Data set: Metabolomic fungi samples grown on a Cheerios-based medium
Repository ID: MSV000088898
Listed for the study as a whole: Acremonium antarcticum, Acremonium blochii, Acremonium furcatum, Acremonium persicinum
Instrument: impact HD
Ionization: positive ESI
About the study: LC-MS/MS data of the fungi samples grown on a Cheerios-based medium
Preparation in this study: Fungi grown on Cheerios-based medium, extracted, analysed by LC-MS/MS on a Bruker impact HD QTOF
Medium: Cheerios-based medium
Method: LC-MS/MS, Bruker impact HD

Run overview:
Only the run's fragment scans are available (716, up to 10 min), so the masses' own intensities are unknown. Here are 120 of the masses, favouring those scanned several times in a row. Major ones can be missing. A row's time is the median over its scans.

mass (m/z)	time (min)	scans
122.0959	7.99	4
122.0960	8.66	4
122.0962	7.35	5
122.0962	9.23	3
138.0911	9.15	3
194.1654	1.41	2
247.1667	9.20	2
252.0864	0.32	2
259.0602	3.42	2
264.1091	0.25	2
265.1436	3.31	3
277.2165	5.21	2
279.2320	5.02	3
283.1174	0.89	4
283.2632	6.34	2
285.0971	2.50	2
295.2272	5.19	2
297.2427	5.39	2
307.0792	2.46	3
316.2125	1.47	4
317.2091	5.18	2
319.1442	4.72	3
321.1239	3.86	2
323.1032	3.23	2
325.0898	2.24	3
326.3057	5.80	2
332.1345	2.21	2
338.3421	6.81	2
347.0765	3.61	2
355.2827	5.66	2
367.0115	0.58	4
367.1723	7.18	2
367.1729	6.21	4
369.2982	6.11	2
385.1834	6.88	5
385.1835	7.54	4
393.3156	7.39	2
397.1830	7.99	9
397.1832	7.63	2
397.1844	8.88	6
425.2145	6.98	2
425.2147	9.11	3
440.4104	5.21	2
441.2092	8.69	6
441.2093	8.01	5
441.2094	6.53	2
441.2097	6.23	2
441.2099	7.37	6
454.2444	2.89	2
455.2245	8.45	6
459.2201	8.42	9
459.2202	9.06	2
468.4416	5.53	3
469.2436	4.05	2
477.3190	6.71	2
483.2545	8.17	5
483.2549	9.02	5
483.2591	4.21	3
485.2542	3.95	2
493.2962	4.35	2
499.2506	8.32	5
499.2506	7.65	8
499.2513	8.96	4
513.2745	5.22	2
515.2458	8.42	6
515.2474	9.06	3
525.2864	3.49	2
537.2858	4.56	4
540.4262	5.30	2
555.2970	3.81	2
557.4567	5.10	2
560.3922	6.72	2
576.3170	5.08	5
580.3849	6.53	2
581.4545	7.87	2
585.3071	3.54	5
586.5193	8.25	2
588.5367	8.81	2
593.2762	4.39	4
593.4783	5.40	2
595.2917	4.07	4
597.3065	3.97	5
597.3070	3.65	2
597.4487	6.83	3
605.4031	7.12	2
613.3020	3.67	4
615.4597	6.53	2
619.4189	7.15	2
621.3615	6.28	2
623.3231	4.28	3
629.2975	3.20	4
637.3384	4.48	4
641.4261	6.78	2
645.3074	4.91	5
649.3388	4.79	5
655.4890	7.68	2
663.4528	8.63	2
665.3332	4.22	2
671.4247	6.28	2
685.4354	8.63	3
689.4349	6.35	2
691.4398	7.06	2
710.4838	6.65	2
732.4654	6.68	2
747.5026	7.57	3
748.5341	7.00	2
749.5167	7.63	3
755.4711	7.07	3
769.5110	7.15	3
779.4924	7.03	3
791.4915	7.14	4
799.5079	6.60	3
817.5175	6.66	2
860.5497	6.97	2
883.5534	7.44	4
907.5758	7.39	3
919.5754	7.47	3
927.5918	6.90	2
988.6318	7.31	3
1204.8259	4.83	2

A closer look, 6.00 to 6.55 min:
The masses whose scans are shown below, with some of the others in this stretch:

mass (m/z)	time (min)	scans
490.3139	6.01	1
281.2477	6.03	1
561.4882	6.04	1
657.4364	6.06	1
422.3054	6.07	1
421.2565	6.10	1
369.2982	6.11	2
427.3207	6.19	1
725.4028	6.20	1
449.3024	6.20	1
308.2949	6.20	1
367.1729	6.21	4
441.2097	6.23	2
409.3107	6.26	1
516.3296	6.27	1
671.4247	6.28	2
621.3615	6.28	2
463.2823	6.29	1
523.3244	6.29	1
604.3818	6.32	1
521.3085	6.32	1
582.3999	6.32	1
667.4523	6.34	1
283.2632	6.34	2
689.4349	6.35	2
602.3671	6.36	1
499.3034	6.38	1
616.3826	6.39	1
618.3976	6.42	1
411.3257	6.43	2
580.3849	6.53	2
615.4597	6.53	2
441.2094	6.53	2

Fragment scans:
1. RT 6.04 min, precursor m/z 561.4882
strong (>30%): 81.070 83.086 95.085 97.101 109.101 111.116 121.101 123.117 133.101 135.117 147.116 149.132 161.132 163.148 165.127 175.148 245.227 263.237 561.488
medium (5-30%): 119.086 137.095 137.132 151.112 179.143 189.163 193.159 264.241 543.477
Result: The ion is C36H65O4+. Likely class: Fatty Acyls.
Peak formulas, by exact mass: 81.070 C6H9+; 83.086 C6H11+; 95.085 C7H11+; 97.101 C7H13+; 109.101 C8H13+; 111.116 C8H15+; 119.086 C9H11+; 121.101 C9H13+; 123.117 C9H15+; 133.101 C10H13+; 135.117 C10H15+; 137.095 C9H13O+; 137.132 C10H17+; 147.116 C11H15+; 149.132 C11H17+; 151.112 C10H15O+; 161.132 C12H17+; 163.148 C12H19+; 165.127 C11H17O+; 175.148 C13H19+; 179.143 C12H19O+; 189.163 C14H21+; 193.159 C13H21O+; 245.227 C18H29+; 263.237 C18H31O+; 543.477 C36H63O3+ (loss of H2O); 561.488 precursor

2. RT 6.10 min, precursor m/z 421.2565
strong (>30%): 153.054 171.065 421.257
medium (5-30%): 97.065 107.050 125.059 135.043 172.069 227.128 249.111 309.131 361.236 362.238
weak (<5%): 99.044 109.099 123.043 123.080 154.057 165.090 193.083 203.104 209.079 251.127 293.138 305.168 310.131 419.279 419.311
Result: C22H38NaO6+; most likely C22H38O6 as [M+Na]+. No structure assigned.
Peak formulas, by exact mass: 97.065 C6H9O+; 107.050 C7H7O+; 125.059 C7H9O2+; 135.043 C8H7O2+; 153.054 C8H9O3+; 171.065 C8H11O4+; 227.128 C12H19O4+ (loss of C10H19NaO2); 309.131 C14H22NaO6+ (loss of C8H16); 361.236 C22H33O4+; 421.257 precursor

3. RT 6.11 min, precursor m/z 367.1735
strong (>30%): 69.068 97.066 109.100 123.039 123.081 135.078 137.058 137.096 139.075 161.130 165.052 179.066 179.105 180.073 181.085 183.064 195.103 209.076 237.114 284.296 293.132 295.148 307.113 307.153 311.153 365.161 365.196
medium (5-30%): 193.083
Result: Best ion formula, uncertain: C17H28NaO7+. A better scan would help confirm this.

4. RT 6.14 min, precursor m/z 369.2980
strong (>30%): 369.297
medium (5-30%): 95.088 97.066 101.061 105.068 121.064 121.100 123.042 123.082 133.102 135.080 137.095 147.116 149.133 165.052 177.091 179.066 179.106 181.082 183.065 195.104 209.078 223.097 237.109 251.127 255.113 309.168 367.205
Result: Low-mass fragments fit 149.133 C11H17+, 147.116 C11H15+, 135.080 C9H11O+.

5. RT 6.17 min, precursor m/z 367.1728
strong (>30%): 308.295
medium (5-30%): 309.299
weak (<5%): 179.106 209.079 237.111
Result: Best ion formula, uncertain: C17H28NaO7+. A better scan would help confirm this. Some main peaks are unassigned, so the spectrum may be mixed.

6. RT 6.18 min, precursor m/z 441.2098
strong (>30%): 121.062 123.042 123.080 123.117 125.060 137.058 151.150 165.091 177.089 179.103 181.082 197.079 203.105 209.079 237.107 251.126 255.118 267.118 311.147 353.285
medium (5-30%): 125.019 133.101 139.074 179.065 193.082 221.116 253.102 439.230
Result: C20H34NaO9+; most likely C20H34O9 as [M+Na]+. No structure assigned. A better scan would help confirm this.
Peak formulas, by exact mass: 121.062 C6H10NaO+; 123.080 C8H11O+; 123.117 C9H15+; 125.060 C7H9O2+; 133.101 C10H13+; 165.091 C10H13O2+; 177.089 C9H14NaO2+; 179.103 C9H16NaO2+; 197.079 C8H14NaO4+; 209.079 C9H14NaO4+; 251.126 C12H20NaO4+ (loss of C8H14O5); 311.147 C14H24NaO6+ (loss of C6H10O3)

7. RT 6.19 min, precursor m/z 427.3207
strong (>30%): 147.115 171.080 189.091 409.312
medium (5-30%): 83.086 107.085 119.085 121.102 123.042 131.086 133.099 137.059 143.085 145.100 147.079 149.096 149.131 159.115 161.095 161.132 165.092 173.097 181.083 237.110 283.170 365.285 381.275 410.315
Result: Best ion formula, uncertain: C28H43O3+. Another ion of the same compound would help confirm this.

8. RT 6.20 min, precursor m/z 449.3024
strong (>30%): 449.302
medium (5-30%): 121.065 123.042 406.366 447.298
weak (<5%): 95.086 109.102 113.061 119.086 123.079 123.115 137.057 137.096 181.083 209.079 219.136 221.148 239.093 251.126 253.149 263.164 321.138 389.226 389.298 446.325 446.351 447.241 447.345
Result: The ion is C28H42NaO3+. Another ion of the same compound would help confirm this.

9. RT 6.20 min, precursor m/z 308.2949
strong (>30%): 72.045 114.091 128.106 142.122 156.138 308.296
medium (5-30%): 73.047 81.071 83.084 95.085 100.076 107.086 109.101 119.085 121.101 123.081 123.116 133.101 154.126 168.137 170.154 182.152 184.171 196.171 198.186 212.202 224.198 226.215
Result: Tentatively the lipid FA 18:2 amide of dimethylamine (C20H37NO, [M+H]+).
Peak formulas, by exact mass: 72.045 C3H6NO+; 95.085 C7H11+; 100.076 C5H10NO+; 107.086 C8H11+; 109.101 C8H13+ (loss of C12H25NO); 114.091 C6H12NO+ (loss of C14H26); 119.085 C9H11+; 121.101 C9H13+ (loss of C11H25NO); 123.081 C8H11O+ (loss of C12H27N); 123.116 C9H15+ (loss of C11H23NO); 128.106 C7H14NO+ (loss of C13H24); 133.101 C10H13+; 142.122 C8H16NO+ (loss of C12H22); 156.138 C9H18NO+ (loss of C11H20); 168.137 C10H18NO+ (loss of C10H20); 170.154 C10H20NO+ (loss of C10H18); 198.186 C12H24NO+ (loss of C8H14); 226.215 C14H28NO+ (loss of C6H10); 308.296 precursor

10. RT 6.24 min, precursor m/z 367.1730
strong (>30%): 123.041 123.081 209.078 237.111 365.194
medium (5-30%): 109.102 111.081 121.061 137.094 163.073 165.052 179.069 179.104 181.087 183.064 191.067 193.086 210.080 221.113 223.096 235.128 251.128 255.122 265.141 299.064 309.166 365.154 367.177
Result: Best ion formula, uncertain: C17H28NaO7+. A better scan would help confirm this.
Peak formulas, by exact mass: 109.102 C8H13+; 111.081 C7H11O+; 123.081 C8H11O+; 137.094 C7H14NaO+; 163.073 C8H12NaO2+; 165.052 C7H10NaO3+; 179.069 C10H11O3+; 179.104 C9H16NaO2+ (loss of C8H12O5); 181.087 C10H13O3+ (loss of C7H15NaO4); 183.064 C9H11O4+ (loss of C8H17NaO3); 191.067 C9H12NaO3+ (loss of C8H16O4); 193.086 C11H13O3+; 209.078 C9H14NaO4+ (loss of C8H14O3); 223.096 C12H15O4+; 237.111 C13H17O4+; 251.128 C14H19O4+; 255.122 C13H19O5+ (loss of C4H9NaO2); 265.141 C13H22NaO4+ (loss of C4H6O3); 309.166 C15H26NaO5+ (loss of C2H2O2)

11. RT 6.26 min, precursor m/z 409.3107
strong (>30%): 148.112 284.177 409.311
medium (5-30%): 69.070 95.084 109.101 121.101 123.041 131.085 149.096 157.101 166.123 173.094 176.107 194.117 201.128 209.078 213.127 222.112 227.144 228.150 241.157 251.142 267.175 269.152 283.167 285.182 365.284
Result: Best ion formula, uncertain: C28H41O2+. A better scan would help confirm this.

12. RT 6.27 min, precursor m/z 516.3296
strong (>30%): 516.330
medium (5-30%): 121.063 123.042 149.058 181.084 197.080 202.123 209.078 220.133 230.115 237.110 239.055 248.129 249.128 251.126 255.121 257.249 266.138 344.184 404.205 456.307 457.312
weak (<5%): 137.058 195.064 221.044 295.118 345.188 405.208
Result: C28H47NNaO6+; most likely C28H47NO6 as [M+Na]+. No structure assigned.
Peak formulas, by exact mass: 121.063 C6H10NaO+; 137.058 C6H10NaO2+; 149.058 C7H10NaO2+; 181.084 C8H14NaO3+; 195.064 C10H11O4+; 202.123 C13H16NO+; 209.078 C9H14NaO4+; 220.133 C13H18NO2+; 221.044 C11H9O5+; 230.115 C12H17NNaO2+; 237.110 C11H18NaO4+; 239.055 C11H11O6+; 248.129 C14H18NO3+; 249.128 C18H17O+; 251.126 C12H20NaO4+; 255.121 C11H20NaO5+; 266.138 C14H20NO4+; 295.118 C15H19O6+; 344.184 C18H27NNaO4+ (loss of C10H20O2); 404.205 C20H31NNaO6+ (loss of C8H16); 456.307 C26H43NNaO4+ (loss of C2H4O2); 516.330 precursor

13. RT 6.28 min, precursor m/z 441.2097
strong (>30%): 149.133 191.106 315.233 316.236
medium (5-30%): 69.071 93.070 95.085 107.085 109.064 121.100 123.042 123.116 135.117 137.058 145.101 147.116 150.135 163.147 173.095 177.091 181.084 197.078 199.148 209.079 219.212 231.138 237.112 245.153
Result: C20H34NaO9+; most likely C20H34O9 as [M+Na]+. No structure assigned. A better scan would help confirm this.
Peak formulas, by exact mass: 93.070 C7H9+; 95.085 C7H11+; 107.085 C8H11+; 109.064 C7H9O+; 123.116 C9H15+; 135.117 C10H15+; 137.058 C6H10NaO2+; 145.101 C11H13+; 147.116 C11H15+; 149.133 C11H17+; 163.147 C12H19+; 173.095 C12H13O+; 177.091 C11H13O2+; 191.106 C12H15O2+; 197.078 C8H14NaO4+; 199.148 C15H19+; 209.079 C9H14NaO4+; 231.138 C15H19O2+; 237.112 C13H17O4+

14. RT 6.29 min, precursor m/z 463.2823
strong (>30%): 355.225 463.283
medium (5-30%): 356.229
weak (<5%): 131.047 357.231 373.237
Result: C28H40NaO4+; most likely C28H40O4 as [M+Na]+. No structure assigned.
Peak formulas, by exact mass: 131.047 C7H8NaO+; 463.283 precursor
Ranked candidates for C28H40O4 [M+Na]+: Jiangxienone, CC(C)C(C)C=CC(C)C1CCC2C(=CC(=O)OC3(C)CCC=CC3=O)C(=O)CCC21C 0.48; something else 0.52

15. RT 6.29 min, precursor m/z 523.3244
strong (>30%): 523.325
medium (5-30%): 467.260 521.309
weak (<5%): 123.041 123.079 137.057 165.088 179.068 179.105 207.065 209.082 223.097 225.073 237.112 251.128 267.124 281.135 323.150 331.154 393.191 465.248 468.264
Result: Precursor loses C4H8 to 467.260.

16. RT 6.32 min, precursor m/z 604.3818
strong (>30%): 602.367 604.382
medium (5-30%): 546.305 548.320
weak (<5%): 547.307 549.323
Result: Candidate ion formulas, none certain: C32H55NNaO8+ 0.44.

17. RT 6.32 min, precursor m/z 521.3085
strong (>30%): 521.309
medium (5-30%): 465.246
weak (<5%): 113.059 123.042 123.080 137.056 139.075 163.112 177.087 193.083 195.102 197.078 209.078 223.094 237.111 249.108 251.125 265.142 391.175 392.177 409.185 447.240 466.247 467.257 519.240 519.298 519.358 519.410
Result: C27H46NaO8+; most likely C27H46O8 as [M+Na]+. No structure assigned. A better scan would help confirm this.
Peak formulas, by exact mass: 113.059 C6H9O2+; 123.080 C8H11O+; 137.056 C6H10NaO2+; 139.075 C8H11O2+; 163.112 C11H15O+; 193.083 C9H14NaO3+; 195.102 C11H15O3+; 197.078 C8H14NaO4+; 209.078 C9H14NaO4+; 223.094 C10H16NaO4+; 237.111 C13H17O4+; 251.125 C12H20NaO4+; 265.142 C15H21O4+; 465.246 C23H38NaO8+ (loss of C4H8); 521.309 precursor

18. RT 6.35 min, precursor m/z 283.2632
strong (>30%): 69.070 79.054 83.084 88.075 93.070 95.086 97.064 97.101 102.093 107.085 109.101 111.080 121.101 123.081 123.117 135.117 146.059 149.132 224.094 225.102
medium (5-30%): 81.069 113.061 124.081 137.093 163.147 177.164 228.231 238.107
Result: C18H35O2+; most likely C18H34O2 as [M+H]+. No structure assigned.
Peak formulas, by exact mass: 69.070 C5H9+; 79.054 C6H7+; 81.069 C6H9+; 93.070 C7H9+; 95.086 C7H11+ (loss of C11H24O2); 97.064 C6H9O+ (loss of C12H26O); 97.101 C7H13+ (loss of C11H22O2); 107.085 C8H11+; 109.101 C8H13+ (loss of C10H22O2); 111.080 C7H11O+ (loss of C11H24O); 121.101 C9H13+; 123.081 C8H11O+; 123.117 C9H15+ (loss of C9H20O2); 135.117 C10H15+; 149.132 C11H17+

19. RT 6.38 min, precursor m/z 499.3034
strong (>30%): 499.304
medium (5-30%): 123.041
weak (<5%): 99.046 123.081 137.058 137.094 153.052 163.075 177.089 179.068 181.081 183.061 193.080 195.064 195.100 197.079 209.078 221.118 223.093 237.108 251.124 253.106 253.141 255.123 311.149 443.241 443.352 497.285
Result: C28H44NaO6+; most likely C28H44O6 as [M+Na]+. No structure assigned. Another ion of the same compound would help confirm this.
Peak formulas, by exact mass: 123.081 C8H11O+; 137.094 C7H14NaO+; 153.052 C6H10NaO3+; 163.075 C10H11O2+; 177.089 C9H14NaO2+; 179.068 C8H12NaO3+; 195.064 C10H11O4+; 195.100 C9H16NaO3+; 209.078 C9H14NaO4+; 253.106 C13H17O5+; 253.141 C12H22NaO4+; 255.123 C13H19O5+; 311.149 C16H23O6+ (loss of C12H21Na); 443.241 C24H36NaO6+ (loss of C4H8); 499.304 precursor

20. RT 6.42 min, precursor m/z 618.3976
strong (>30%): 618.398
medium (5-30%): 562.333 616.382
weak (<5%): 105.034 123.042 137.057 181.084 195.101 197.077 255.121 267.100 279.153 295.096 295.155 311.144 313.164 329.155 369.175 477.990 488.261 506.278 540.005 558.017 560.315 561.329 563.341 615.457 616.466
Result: Precursor loses C4H8 to 562.333. Candidate ion formulas, none certain: C33H57NNaO8+ 0.12.

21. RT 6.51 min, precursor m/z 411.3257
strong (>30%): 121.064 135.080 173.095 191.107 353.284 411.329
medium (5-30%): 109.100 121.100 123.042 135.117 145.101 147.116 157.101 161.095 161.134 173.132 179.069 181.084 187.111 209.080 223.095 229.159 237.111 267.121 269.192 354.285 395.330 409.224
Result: Low-mass fragments fit 173.132 C13H17+, 157.101 C12H13+, 147.116 C11H15+, 145.101 C11H13+, 135.117 C10H15+, 135.080 C9H11O+.

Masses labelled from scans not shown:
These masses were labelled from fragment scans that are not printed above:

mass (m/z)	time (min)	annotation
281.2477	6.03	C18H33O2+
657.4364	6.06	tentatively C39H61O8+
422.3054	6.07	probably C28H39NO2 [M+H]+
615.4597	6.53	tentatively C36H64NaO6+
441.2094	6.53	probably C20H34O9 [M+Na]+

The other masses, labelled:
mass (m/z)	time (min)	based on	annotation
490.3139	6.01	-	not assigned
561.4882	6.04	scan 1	C36H65O4+
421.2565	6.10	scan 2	probably C22H38O6 [M+Na]+
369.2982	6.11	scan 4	not assigned
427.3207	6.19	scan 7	tentatively C28H43O3+
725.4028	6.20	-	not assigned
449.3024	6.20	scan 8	probably C28H42NaO3+
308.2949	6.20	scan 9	tentatively FA 18:2 amide of dimethylamine, C20H37NO [M+H]+
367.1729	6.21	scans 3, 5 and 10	tentatively C17H28NaO7+
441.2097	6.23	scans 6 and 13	probably C20H34O9 [M+Na]+
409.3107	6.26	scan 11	tentatively C28H41O2+
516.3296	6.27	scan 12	probably C28H47NO6 [M+Na]+
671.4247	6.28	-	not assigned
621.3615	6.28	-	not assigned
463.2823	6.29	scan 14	probably C28H40O4 [M+Na]+
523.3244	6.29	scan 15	not assigned
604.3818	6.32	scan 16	not assigned
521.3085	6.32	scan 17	probably C27H46O8 [M+Na]+
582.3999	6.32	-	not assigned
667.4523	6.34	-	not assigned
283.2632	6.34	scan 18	probably C18H34O2 [M+H]+
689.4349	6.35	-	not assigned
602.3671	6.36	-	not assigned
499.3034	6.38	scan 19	probably C28H44O6 [M+Na]+
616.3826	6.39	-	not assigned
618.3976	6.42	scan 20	not assigned
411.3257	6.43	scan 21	not assigned
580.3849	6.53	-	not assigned